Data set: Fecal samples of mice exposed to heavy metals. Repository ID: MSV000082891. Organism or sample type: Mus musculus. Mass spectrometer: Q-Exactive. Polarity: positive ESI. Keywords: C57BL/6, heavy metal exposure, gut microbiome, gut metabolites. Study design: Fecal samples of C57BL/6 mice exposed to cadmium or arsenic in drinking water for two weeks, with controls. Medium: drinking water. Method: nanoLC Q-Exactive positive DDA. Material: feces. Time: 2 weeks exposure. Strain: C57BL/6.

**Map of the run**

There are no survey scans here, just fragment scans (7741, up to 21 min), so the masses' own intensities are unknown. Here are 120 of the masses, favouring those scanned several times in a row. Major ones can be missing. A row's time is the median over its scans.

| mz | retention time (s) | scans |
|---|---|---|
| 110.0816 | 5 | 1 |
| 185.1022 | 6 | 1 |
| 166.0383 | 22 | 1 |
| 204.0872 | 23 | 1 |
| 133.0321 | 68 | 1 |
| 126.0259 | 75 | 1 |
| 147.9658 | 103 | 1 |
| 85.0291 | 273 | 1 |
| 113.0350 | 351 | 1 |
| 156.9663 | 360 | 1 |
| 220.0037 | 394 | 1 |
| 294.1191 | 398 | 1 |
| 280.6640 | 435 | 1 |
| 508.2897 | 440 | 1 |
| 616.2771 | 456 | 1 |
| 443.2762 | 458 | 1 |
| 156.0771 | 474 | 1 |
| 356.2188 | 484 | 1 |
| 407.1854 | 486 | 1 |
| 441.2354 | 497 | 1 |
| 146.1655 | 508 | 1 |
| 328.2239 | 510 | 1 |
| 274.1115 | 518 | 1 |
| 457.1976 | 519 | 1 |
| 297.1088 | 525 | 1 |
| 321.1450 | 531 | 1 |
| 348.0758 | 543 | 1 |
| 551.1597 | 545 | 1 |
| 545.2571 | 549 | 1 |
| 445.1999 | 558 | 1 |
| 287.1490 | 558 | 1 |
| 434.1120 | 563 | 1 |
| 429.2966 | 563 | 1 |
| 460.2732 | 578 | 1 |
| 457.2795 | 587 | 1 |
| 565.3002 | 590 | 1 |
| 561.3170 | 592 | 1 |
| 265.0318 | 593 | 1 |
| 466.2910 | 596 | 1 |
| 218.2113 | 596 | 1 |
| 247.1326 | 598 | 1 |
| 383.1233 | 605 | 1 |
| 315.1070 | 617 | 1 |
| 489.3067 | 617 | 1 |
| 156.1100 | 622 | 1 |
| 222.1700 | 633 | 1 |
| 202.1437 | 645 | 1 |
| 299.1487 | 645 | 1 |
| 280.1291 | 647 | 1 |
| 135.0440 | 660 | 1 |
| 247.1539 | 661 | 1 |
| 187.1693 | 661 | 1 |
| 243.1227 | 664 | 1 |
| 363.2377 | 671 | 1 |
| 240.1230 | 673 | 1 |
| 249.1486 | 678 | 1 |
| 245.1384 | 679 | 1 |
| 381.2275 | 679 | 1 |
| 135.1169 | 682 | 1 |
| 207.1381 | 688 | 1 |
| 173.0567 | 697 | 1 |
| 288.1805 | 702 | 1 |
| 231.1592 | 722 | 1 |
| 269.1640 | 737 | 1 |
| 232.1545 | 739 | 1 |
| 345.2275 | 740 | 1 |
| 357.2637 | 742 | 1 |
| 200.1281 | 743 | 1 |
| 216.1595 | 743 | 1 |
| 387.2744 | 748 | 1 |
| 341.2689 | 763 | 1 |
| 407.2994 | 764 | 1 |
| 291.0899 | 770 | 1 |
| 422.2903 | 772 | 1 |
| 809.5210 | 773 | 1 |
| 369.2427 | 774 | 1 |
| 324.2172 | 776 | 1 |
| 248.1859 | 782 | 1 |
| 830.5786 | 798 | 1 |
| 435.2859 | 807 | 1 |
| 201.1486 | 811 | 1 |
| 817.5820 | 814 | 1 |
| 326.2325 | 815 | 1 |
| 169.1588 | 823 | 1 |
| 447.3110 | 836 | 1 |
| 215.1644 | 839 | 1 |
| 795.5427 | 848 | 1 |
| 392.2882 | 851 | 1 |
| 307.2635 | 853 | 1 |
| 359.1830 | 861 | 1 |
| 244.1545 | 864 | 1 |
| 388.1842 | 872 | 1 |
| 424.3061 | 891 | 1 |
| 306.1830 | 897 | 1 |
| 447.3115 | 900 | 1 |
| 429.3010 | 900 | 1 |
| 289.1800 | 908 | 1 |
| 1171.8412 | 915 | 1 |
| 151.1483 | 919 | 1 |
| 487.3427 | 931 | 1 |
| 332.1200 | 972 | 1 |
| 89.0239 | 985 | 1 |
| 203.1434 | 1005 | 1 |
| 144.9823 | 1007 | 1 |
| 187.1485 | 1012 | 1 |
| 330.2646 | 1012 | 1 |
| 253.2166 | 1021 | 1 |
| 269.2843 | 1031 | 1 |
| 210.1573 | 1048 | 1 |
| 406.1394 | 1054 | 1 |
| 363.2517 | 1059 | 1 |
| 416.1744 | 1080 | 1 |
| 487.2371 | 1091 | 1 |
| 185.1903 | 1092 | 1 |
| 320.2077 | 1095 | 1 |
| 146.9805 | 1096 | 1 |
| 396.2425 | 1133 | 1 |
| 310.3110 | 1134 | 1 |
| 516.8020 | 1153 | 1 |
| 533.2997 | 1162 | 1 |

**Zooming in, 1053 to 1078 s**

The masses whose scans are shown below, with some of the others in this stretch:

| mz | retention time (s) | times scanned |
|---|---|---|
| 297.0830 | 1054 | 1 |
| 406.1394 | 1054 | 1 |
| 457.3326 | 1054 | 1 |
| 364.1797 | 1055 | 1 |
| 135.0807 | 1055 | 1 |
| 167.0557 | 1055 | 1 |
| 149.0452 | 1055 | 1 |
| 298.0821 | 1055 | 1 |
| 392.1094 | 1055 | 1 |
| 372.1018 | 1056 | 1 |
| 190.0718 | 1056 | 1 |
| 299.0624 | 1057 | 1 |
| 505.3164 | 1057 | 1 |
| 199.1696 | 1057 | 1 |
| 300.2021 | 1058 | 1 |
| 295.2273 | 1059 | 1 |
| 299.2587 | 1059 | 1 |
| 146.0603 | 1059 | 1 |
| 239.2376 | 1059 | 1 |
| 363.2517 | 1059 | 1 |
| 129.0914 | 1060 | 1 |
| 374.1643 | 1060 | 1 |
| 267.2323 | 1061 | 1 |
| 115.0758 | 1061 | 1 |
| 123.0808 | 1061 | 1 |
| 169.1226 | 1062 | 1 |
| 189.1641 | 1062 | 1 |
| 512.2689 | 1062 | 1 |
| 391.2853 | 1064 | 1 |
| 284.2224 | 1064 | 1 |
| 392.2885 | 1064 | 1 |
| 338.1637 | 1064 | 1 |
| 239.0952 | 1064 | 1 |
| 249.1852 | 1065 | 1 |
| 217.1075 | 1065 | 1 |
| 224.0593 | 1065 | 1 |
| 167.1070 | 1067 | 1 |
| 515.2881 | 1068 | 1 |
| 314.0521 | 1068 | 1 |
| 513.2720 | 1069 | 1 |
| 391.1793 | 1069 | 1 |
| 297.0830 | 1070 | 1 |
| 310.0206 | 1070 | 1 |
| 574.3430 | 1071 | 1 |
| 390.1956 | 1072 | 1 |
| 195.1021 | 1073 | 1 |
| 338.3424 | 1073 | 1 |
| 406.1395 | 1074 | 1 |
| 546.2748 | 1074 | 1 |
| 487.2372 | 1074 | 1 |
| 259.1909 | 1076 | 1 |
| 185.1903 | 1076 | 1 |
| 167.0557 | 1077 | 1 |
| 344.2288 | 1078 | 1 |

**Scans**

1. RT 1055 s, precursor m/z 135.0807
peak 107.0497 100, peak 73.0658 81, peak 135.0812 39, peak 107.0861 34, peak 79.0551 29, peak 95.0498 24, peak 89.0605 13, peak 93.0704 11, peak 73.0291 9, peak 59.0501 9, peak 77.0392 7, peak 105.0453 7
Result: The ion is C9H11O+. (p = 1.00).
Peak assignments: 135.0812 C9H11O+ precursor | 107.0861 C8H11+ (CO lost) | 107.0497 C7H7O+ (C2H4 lost) | 95.0498 C6H7O+ (C3H4 lost) | 93.0704 C7H9+ (C2H2O lost) | 79.0551 C6H7+ (C3H4O lost) | 77.0392 C6H5+ (C3H6O lost) | 59.0501 C3H7O+ (C6H4 lost)

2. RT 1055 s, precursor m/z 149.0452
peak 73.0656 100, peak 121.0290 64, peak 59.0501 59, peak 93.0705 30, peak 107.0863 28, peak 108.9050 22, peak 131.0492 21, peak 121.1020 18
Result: Small ions: 73.0656 C4H9O+, 59.0501 C3H7O+.

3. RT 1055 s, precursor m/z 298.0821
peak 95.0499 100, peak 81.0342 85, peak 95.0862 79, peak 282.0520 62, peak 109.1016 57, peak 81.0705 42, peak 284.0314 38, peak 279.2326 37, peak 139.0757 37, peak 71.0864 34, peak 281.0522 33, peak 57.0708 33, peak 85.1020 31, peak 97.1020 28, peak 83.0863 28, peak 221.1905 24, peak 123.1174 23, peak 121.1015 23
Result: Small ions: 97.1020 C7H13+, 95.0862 C7H11+, 95.0499 C6H7O+, 85.1020 C6H13+, 83.0863 C6H11+, 81.0705 C6H9+, 81.0342 C5H5O+, 71.0864 C5H11+, 57.0708 C4H9+.

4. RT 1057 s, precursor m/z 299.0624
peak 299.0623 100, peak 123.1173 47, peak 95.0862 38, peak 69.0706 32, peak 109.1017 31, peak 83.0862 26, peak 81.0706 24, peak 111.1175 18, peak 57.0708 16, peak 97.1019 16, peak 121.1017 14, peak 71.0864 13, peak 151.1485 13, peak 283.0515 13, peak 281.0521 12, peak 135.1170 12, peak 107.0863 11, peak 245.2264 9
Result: Precursor loses H2O to 281.0521. Small ions: 97.1019 C7H13+, 95.0862 C7H11+, 83.0862 C6H11+, 81.0706 C6H9+, 71.0864 C5H11+, 69.0706 C5H9+, 57.0708 C4H9+.

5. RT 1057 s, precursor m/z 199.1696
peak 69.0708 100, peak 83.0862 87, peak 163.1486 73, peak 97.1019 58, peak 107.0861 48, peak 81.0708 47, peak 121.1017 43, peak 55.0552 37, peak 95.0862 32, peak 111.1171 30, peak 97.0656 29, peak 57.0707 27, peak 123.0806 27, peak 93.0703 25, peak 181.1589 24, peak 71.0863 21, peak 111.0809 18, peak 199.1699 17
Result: C12H23O2+; most likely C12H22O2 as [M+H]+. No structure assigned. (p = 0.95).
Peak assignments: 199.1699 C12H23O2+ precursor | 181.1589 C12H21O+ (H2O lost) | 163.1486 C12H19+ (2 H2O lost) | 121.1017 C9H13+ | 111.1171 C8H15+ (C4H8O2 lost) | 111.0809 C7H11O+ (C5H12O lost) | 107.0861 C8H11+ | 97.1019 C7H13+ | 97.0656 C6H9O+ | 95.0862 C7H11+ | 93.0703 C7H9+ | 83.0862 C6H11+ | 81.0708 C6H9+ | 71.0863 C5H11+ | 69.0708 C5H9+ | 57.0707 C4H9+ | 55.0552 C4H7+
Ranked candidates for C12H22O2 [M+H]+: 5-Dodecanolide, CCCCCCCC1CCCC(=O)O1 (6%) | oct-7-enyl 2-methylpropanoate, C=CCCCCCCOC(=O)C(C)C (4%) | other (90%)

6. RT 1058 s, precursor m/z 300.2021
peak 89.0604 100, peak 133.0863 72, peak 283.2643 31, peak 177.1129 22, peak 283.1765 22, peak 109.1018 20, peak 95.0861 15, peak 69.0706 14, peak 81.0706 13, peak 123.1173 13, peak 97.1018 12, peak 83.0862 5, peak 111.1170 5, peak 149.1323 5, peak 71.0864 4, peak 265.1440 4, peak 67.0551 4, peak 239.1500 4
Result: [M+NH4]+ of C12H26O7, probably Hexaethylene glycol, OCCOCCOCCOCCOCCOCCO. (p = 0.89).
Peak assignments: 283.1765 C12H27O7+ (NH3 lost) | 149.1323 C11H17+ | 133.0863 C6H13O3+ from *CCOCCOCCO | 123.1173 C9H15+ | 111.1170 C8H15+ | 109.1018 C8H13+ | 97.1018 C7H13+ | 95.0861 C7H11+ | 89.0604 C4H9O2+ from *CCOCCO | 83.0862 C6H11+ | 81.0706 C6H9+ | 71.0864 C5H11+ | 69.0706 C5H9+
Ranked candidates for C12H26O7 [M+NH4]+: Hexaethylene glycol, OCCOCCOCCOCCOCCOCCO (89%) | other (11%)

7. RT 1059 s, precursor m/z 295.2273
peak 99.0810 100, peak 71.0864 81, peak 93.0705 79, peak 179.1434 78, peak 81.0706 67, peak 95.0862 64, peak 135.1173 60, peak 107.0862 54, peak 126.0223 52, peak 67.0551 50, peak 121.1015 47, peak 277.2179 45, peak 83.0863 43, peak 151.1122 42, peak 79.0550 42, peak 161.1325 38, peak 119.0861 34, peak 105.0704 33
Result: C18H31O3+; most likely C18H30O3 as [M+H]+. No structure assigned. (p = 0.94).
Peak assignments: 277.2179 C18H29O2+ (H2O lost) | 179.1434 C12H19O+ | 161.1325 C12H17+ | 151.1122 C10H15O+ | 135.1173 C10H15+ | 121.1015 C9H13+ | 119.0861 C9H11+ | 107.0862 C8H11+ | 105.0704 C8H9+ | 99.0810 C6H11O+ | 95.0862 C7H11+ | 93.0705 C7H9+ | 83.0863 C6H11+ | 81.0706 C6H9+ | 79.0550 C6H7+ | 71.0864 C5H11+ | 67.0551 C5H7+

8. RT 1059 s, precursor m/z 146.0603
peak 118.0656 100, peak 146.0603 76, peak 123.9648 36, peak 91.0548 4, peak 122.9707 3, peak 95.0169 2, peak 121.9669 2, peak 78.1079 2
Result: The ion is C9H8NO+. (p = 1.00).
Peak assignments: 146.0603 C9H8NO+ precursor | 118.0656 C8H8N+ (CO lost)

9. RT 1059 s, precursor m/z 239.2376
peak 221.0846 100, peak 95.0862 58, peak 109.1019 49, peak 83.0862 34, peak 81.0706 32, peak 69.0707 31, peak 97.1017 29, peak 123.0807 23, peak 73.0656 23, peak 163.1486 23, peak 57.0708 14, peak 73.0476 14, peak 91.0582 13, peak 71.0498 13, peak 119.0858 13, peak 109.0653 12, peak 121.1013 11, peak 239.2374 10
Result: C16H31O+; most likely C16H30O as [M+H]+. No structure assigned. (p = 0.93).
Peak assignments: 239.2374 C16H31O+ precursor | 121.1013 C9H13+ | 109.1019 C8H13+ | 97.1017 C7H13+ | 95.0862 C7H11+ | 83.0862 C6H11+ | 81.0706 C6H9+ | 73.0656 C4H9O+ | 71.0498 C4H7O+ | 69.0707 C5H9+ | 57.0708 C4H9+

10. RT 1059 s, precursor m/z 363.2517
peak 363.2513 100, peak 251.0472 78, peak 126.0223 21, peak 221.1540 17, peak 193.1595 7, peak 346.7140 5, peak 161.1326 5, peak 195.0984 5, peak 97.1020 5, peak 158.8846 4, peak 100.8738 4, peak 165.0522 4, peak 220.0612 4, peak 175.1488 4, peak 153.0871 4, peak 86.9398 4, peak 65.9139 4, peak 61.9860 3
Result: The ion is C20H36NaO4+. Another ion of the same compound would help confirm this.

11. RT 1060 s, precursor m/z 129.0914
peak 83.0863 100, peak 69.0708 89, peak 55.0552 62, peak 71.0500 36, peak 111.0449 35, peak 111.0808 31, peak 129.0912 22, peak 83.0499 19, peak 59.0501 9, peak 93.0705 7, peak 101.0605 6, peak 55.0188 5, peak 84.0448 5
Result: C7H13O2+; most likely C7H12O2 as [M+H]+. No structure assigned. (p = 0.89).
Peak assignments: 129.0912 C7H13O2+ precursor | 111.0808 C7H11O+ (H2O lost) | 101.0605 C5H9O2+ (C2H4 lost) | 93.0705 C7H9+ (2 H2O lost) | 83.0863 C6H11+ (CH2O2 lost) | 83.0499 C5H7O+ (C2H6O lost) | 71.0500 C4H7O+ (C3H6O lost) | 69.0708 C5H9+ (C2H4O2 lost) | 59.0501 C3H7O+ (C4H6O lost) | 55.0552 C4H7+ (C3H6O2 lost) | 55.0188 C3H3O+ (C4H10O lost)

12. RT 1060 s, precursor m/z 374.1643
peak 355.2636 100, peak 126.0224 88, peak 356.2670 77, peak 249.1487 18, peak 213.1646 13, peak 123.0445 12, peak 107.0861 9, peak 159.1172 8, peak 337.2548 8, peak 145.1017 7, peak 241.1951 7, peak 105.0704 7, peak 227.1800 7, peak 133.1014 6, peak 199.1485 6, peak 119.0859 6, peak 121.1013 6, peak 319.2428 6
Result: Small ions: 159.1172 C12H15+, 145.1017 C11H13+, 133.1014 C10H13+, 121.1013 C9H13+, 119.0859 C9H11+, 107.0861 C8H11+, 105.0704 C8H9+.

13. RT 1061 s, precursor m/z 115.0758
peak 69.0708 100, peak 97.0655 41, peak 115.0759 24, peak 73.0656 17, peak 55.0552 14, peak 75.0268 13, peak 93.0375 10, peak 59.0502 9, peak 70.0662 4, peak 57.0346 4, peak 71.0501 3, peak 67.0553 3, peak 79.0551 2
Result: C6H11O2+; most likely C6H10O2 as [M+H]+. No structure assigned. (p = 0.98).
Peak assignments: 115.0759 C6H11O2+ precursor | 97.0655 C6H9O+ (H2O lost) | 73.0656 C4H9O+ (C2H2O lost) | 69.0708 C5H9+ (CH2O2 lost) | 59.0502 C3H7O+ (C3H4O lost) | 55.0552 C4H7+ (C2H4O2 lost)
Ranked candidates for C6H10O2 [M+H]+: hex-4-enoic acid, CC=CCCC(=O)O (7%) | 4-methyl-4-pentenoic acid, C=C(C)CCC(=O)O (5%) | Hexane-2,5-dione, CC(=O)CCC(C)=O (5%) | other (83%)

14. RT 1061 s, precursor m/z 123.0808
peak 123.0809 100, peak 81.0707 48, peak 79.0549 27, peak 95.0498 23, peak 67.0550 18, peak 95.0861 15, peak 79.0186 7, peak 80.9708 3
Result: C8H11O+; most likely C8H10O as [M+H]+. No structure assigned. (p = 0.99).
Peak assignments: 123.0809 C8H11O+ precursor | 95.0861 C7H11+ (CO lost) | 95.0498 C6H7O+ (C2H4 lost) | 81.0707 C6H9+ (C2H2O lost) | 79.0549 C6H7+ (C2H4O lost) | 79.0186 C5H3O+ (C3H8 lost) | 67.0550 C5H7+ (C3H4O lost)
Ranked candidates for C8H10O [M+H]+: 4-Ethylphenol, CCc1ccc(O)cc1 (14%) | 1-Phenylethanol, CC(O)c1ccccc1 (7%) | 2-Ethylphenol, CCc1ccccc1O (4%) | 2-Methylbenzyl alcohol, Cc1ccccc1CO (3%) | other (72%)

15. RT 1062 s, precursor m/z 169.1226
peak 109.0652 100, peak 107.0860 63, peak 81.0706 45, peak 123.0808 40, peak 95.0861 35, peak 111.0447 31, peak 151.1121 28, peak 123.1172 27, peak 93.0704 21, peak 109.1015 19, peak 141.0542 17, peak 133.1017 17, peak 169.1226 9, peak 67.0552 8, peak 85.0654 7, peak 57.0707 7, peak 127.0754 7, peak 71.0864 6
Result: The ion is C10H17O2+. (p = 1.00).
Peak assignments: 169.1226 C10H17O2+ precursor | 151.1121 C10H15O+ (H2O lost) | 133.1017 C10H13+ (2 H2O lost) | 127.0754 C7H11O2+ (C3H6 lost) | 123.1172 C9H15+ (CH2O2 lost) | 123.0808 C8H11O+ (C2H6O lost) | 111.0447 C6H7O2+ (C4H10 lost) | 109.1015 C8H13+ (C2H4O2 lost) | 109.0652 C7H9O+ (C3H8O lost) | 107.0860 C8H11+ (C2H6O2 lost) | 95.0861 C7H11+ (C3H6O2 lost) | 93.0704 C7H9+ (C3H8O2 lost) | 85.0654 C5H9O+ (C5H8O lost) | 81.0706 C6H9+ (C4H8O2 lost) | 71.0864 C5H11+ (C5H6O2 lost) | 67.0552 C5H7+ | 57.0707 C4H9+

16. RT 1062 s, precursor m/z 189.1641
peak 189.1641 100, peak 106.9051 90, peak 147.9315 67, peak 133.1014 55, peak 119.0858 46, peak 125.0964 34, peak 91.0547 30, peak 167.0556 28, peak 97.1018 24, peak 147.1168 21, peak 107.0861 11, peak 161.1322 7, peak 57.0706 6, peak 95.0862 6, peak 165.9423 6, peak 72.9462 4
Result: Tentative composition C14H21+.

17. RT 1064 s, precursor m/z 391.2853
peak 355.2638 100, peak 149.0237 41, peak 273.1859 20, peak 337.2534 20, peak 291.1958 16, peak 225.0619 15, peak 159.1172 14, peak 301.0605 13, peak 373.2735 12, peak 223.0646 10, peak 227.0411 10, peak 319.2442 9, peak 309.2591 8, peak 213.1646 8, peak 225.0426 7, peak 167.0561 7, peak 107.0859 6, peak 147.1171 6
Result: The ion is C24H39O4+. (p = 1.00).
Peak assignments: 373.2735 C24H37O3+ (H2O lost) | 355.2638 C24H35O2+ (2 H2O lost) | 337.2534 C24H33O+ (3 H2O lost) | 319.2442 C24H31+ | 309.2591 C23H33+ | 291.1958 C18H27O3+ | 273.1859 C18H25O2+ | 213.1646 C16H21+ | 159.1172 C12H15+ | 149.0237 C8H5O3+ | 147.1171 C11H15+ | 107.0859 C8H11+

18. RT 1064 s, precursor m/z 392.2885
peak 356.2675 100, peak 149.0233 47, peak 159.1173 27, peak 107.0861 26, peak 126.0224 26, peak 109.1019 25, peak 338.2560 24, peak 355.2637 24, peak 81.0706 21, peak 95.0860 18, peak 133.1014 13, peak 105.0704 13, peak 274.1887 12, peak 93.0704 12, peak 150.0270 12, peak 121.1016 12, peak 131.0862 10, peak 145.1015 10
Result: C24H39O4+; most likely C24H38O4 as [M+H]+. No structure assigned. What was isolated is the M+1 isotope of that ion. (p = 0.71)

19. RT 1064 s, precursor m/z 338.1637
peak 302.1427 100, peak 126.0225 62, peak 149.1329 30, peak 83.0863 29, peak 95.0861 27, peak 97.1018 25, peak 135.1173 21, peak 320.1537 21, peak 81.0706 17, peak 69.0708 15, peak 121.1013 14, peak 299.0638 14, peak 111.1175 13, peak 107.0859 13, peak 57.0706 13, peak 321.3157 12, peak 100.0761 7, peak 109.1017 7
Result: C14H28NO6S+; most likely C14H27NO6S as [M+H]+. No structure assigned. (p = 0.84).
Peak assignments: 320.1537 C14H26NO5S+ (H2O lost) | 302.1427 C14H24NO4S+ (2 H2O lost) | 149.1329 C11H17+ | 135.1173 C10H15+ | 126.0225 C2H8NO3S+ | 121.1013 C9H13+ | 111.1175 C8H15+ | 109.1017 C8H13+ | 107.0859 C8H11+ | 100.0761 C5H10NO+ | 97.1018 C7H13+ | 95.0861 C7H11+ | 83.0863 C6H11+ | 81.0706 C6H9+ | 69.0708 C5H9+ | 57.0706 C4H9+
Ranked candidates for C14H27NO6S [M+H]+: O=C(O)CCCCCCCCCCC(=O)NCCS(=O)(=O)O (in silico) (18%) | other (82%)

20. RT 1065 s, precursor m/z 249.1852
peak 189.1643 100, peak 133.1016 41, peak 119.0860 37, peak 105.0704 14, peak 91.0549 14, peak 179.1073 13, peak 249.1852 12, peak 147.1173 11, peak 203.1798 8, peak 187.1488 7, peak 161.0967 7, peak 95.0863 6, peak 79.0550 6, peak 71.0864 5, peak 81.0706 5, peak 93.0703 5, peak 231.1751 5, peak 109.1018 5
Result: The ion is C16H25O2+. (p = 1.00).
Peak assignments: 249.1852 C16H25O2+ precursor | 231.1751 C16H23O+ (H2O lost) | 203.1798 C15H23+ (CH2O2 lost) | 189.1643 C14H21+ (C2H4O2 lost) | 187.1488 C14H19+ (C2H6O2 lost) | 179.1073 C11H15O2+ (C5H10 lost) | 161.0967 C11H13O+ (C5H12O lost) | 147.1173 C11H15+ | 133.1016 C10H13+ | 119.0860 C9H11+ | 109.1018 C8H13+ | 105.0704 C8H9+ | 95.0863 C7H11+ | 93.0703 C7H9+ | 91.0549 C7H7+ | 81.0706 C6H9+ | 79.0550 C6H7+ | 71.0864 C5H11+

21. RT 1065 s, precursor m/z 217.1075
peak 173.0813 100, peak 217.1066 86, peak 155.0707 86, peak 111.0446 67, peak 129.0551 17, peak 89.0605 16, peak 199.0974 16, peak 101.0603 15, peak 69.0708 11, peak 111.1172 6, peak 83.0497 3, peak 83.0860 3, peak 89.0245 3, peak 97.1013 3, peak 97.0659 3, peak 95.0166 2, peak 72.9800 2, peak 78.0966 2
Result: Tentatively Lactone G (AA-DEG), O=C1CCCCC(=O)OCCOCCO1 (C10H16O5, [M+H]+). (p = 0.61).
Peak assignments: 217.1066 C10H17O5+ precursor | 199.0974 C10H15O4+ (H2O lost) | 173.0813 C8H13O4+ (C2H4O lost) | 155.0707 C8H11O3+ (C2H6O2 lost) | 129.0551 C6H9O3+ (C4H8O2 lost) | 111.1172 C8H15+ | 111.0446 C6H7O2+ | 101.0603 C5H9O2+ | 89.0605 C4H9O2+ | 69.0708 C5H9+
Ranked candidates for C10H16O5 [M+H]+: Lactone G (AA-DEG), O=C1CCCCC(=O)OCCOCCO1 (61%) | other (39%)

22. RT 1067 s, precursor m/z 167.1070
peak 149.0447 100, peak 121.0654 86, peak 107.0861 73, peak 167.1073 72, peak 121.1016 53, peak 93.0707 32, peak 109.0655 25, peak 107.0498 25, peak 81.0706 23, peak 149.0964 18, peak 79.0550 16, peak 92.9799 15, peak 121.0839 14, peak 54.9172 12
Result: C10H15O2+; most likely C10H14O2 as [M+H]+. No structure assigned. (p = 0.82).
Peak assignments: 167.1073 C10H15O2+ precursor | 149.0964 C10H13O+ (H2O lost) | 121.1016 C9H13+ (CH2O2 lost) | 121.0654 C8H9O+ (C2H6O lost) | 109.0655 C7H9O+ (C3H6O lost) | 107.0861 C8H11+ (C2H4O2 lost) | 107.0498 C7H7O+ (C3H8O lost) | 93.0707 C7H9+ (C3H6O2 lost) | 81.0706 C6H9+ (C4H6O2 lost) | 79.0550 C6H7+ (C4H8O2 lost)

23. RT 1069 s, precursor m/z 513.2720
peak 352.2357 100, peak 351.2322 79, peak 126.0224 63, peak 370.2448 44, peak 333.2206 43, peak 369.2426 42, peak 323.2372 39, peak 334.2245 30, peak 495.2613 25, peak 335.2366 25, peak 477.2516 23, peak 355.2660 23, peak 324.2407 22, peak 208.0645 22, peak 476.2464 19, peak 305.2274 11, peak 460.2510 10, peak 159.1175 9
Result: Precursor loses H2O to 495.2613, 2 H2O to 477.2516. Small ions: 159.1175 C12H15+. Formula candidates: C27H37N4O6+ 0.18.

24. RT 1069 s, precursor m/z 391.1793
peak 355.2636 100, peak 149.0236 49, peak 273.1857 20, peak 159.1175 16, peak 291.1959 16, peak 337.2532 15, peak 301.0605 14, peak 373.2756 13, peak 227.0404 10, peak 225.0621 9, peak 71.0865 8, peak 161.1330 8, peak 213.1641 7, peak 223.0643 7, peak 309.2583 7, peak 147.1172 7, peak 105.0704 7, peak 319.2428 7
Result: Small ions: 161.1330 C12H17+, 159.1175 C12H15+, 147.1172 C11H15+, 105.0704 C8H9+, 71.0865 C5H11+.

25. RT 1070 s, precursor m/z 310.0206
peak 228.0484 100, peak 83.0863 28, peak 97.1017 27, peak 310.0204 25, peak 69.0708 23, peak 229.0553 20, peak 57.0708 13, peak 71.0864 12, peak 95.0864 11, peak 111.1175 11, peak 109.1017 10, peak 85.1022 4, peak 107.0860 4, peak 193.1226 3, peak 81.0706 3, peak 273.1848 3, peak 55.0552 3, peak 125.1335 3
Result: Small ions: 109.1017 C8H13+, 97.1017 C7H13+, 95.0864 C7H11+, 83.0863 C6H11+, 71.0864 C5H11+, 69.0708 C5H9+, 57.0708 C4H9+. Formula candidates: C15H14Cl2NS+ 0.15; C7H13NNaO9S+ 0.14.

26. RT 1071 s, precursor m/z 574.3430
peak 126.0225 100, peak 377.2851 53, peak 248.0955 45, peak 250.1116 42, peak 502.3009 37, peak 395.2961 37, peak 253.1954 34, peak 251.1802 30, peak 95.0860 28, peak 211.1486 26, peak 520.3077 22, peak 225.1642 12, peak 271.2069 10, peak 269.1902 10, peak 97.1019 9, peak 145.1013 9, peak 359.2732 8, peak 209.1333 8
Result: Likely CC(CCC(O)C(C)C(=O)NCCS(=O)(=O)O)C1CCC2C3C(O)CC4CC(O)CCC4(C)C3CC(O)C12C or a close isomer (C29H51NO8S, [M+H]+). (p = 0.76).
Peak assignments: 502.3009 C29H44NO4S+ | 395.2961 C27H39O2+ | 377.2851 C27H37O+ | 359.2732 C27H35+ | 271.2069 C19H27O+ | 269.1902 C19H25O+ | 253.1954 C19H25+ | 251.1802 C19H23+ | 250.1116 C10H20NO4S+ | 248.0955 C10H18NO4S+ | 225.1642 C17H21+ | 211.1486 C16H19+ | 209.1333 C16H17+ | 145.1013 C11H13+ | 126.0225 C2H8NO3S+ | 97.1019 C7H13+ | 95.0860 C7H11+

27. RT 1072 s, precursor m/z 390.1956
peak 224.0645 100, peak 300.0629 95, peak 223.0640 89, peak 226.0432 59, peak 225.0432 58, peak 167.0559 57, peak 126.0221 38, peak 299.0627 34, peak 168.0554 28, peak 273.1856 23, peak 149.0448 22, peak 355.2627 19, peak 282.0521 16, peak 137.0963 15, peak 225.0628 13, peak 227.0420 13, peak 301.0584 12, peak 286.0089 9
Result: Not annotated.

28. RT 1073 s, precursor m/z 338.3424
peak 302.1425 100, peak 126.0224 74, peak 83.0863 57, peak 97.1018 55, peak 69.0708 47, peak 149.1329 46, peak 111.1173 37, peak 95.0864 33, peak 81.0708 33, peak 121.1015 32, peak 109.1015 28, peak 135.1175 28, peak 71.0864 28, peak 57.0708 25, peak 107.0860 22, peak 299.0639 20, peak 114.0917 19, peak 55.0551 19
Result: C22H44NO+; most likely C22H43NO as [M+H]+. No structure assigned. (p = 0.74).
Peak assignments: 149.1329 C11H17+ | 135.1175 C10H15+ | 121.1015 C9H13+ | 114.0917 C6H12NO+ | 111.1173 C8H15+ | 109.1015 C8H13+ | 107.0860 C8H11+ | 97.1018 C7H13+ | 95.0864 C7H11+ | 83.0863 C6H11+ | 81.0708 C6H9+ | 71.0864 C5H11+ | 69.0708 C5H9+ | 57.0708 C4H9+ | 55.0551 C4H7+

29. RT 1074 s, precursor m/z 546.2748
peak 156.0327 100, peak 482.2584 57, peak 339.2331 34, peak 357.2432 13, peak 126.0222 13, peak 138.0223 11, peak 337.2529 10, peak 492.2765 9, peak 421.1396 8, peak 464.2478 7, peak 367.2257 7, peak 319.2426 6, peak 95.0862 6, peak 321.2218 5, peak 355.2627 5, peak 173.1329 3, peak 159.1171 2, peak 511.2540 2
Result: Tentative composition C26H44NO9S+. (p = 0.58).
Peak assignments: 482.2584 C25H40NO6S+ (CH2O2 + H2O lost) | 464.2478 C25H38NO5S+ | 357.2432 C23H33O3+ | 355.2627 C24H35O2+ | 339.2331 C23H31O2+ | 337.2529 C24H33O+ | 321.2218 C23H29O+ | 319.2426 C24H31+ | 156.0327 C3H10NO4S+ | 138.0223 C3H8NO3S+ | 126.0222 C2H8NO3S+ | 95.0862 C7H11+

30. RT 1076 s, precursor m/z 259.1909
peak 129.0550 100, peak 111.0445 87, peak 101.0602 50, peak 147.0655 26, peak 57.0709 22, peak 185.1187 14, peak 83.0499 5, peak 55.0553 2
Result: Likely Mono(2-ethylhexyl) adipate, CCCCC(CC)COC(=O)CCCCC(=O)O or a close isomer (C14H26O4, [M+H]+). (p = 0.82).
Peak assignments: 185.1187 C10H17O3+ (C4H10O lost) | 147.0655 C6H11O4+ | 129.0550 C6H9O3+ | 111.0445 C6H7O2+ | 101.0602 C5H9O2+ | 83.0499 C5H7O+ | 57.0709 C4H9+
Ranked candidates for C14H26O4 [M+H]+: Mono(2-ethylhexyl) adipate, CCCCC(CC)COC(=O)CCCCC(=O)O (40%) | Diisobutyl adipate, CC(C)COC(=O)CCCCC(=O)OCC(C)C (4%) | other (56%)

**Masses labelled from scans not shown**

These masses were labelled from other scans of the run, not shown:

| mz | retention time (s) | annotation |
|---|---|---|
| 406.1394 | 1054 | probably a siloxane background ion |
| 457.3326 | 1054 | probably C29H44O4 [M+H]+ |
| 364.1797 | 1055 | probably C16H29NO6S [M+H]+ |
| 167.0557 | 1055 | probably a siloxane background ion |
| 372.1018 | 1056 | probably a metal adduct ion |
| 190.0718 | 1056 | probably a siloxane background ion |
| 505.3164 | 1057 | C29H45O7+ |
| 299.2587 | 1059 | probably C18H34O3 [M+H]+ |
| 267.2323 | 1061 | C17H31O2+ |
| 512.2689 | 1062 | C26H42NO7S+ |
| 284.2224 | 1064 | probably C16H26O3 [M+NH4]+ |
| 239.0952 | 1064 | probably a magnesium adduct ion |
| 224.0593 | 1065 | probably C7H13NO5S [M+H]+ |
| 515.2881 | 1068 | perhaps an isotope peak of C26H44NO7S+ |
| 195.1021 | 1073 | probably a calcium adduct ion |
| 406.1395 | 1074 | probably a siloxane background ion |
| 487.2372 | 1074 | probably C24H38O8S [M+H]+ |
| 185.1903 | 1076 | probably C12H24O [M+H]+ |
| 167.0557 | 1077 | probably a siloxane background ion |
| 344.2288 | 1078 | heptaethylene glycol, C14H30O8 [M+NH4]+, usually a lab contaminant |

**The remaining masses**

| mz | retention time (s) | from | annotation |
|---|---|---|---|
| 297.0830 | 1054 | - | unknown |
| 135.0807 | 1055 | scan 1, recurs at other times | C9H11O+ (perhaps background, or a peak's tail) |
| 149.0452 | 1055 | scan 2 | unknown |
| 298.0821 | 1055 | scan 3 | unknown |
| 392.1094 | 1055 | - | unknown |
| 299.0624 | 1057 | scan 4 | unknown |
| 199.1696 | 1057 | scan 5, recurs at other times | probably C12H22O2 [M+H]+ (perhaps background, or a peak's tail) |
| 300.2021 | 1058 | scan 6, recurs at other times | likely Hexaethylene glycol, C12H26O7 [M+NH4]+, usually a lab contaminant (perhaps background, or a peak's tail) |
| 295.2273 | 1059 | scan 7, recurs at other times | probably C18H30O3 [M+H]+ (perhaps background, or a peak's tail) |
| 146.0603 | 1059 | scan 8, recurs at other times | C9H8NO+ (perhaps background, or a peak's tail) |
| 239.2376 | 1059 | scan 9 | probably C16H30O [M+H]+ |
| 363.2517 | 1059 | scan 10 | probably C20H36NaO4+ |
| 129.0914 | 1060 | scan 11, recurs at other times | probably C7H12O2 [M+H]+ (perhaps background, or a peak's tail) |
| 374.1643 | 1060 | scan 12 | unknown |
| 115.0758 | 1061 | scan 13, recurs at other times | probably C6H10O2 [M+H]+ (perhaps background, or a peak's tail) |
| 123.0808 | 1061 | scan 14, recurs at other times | probably C8H10O [M+H]+ (perhaps background, or a peak's tail) |
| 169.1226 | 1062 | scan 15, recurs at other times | C10H17O2+ (perhaps background, or a peak's tail) |
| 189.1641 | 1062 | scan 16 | tentatively C14H21+ |
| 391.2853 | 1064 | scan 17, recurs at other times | C24H39O4+ (perhaps background, or a peak's tail) |
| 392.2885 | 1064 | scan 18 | perhaps an isotope peak of C24H39O4+ |
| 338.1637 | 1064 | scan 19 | probably C14H27NO6S [M+H]+ |
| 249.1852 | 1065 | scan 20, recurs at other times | C16H25O2+ (perhaps background, or a peak's tail) |
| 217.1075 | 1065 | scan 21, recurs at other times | tentatively Lactone G (AA-DEG), C10H16O5 [M+H]+, usually a lab contaminant (perhaps background, or a peak's tail) |
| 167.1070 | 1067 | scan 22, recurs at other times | probably C10H14O2 [M+H]+ (perhaps background, or a peak's tail) |
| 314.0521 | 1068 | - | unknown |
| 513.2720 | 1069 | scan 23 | unknown |
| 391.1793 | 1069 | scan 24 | unknown |
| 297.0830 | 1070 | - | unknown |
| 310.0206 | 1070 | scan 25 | unknown |
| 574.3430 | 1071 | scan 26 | likely CC(CCC(O)C(C)C(=O)NCCS(=O)(=O)O)C1CCC2C3C(O)CC4CC(O)CCC4(C)C3CC(O)C12C or an isomer, C29H51NO8S [M+H]+ |
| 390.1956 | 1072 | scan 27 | unknown |
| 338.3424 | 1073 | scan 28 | probably C22H43NO [M+H]+ |
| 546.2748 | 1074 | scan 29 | tentatively C26H44NO9S+ |
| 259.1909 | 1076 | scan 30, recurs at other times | likely Mono(2-ethylhexyl) adipate or an isomer, C14H26O4 [M+H]+, usually a lab contaminant (perhaps background, or a peak's tail) |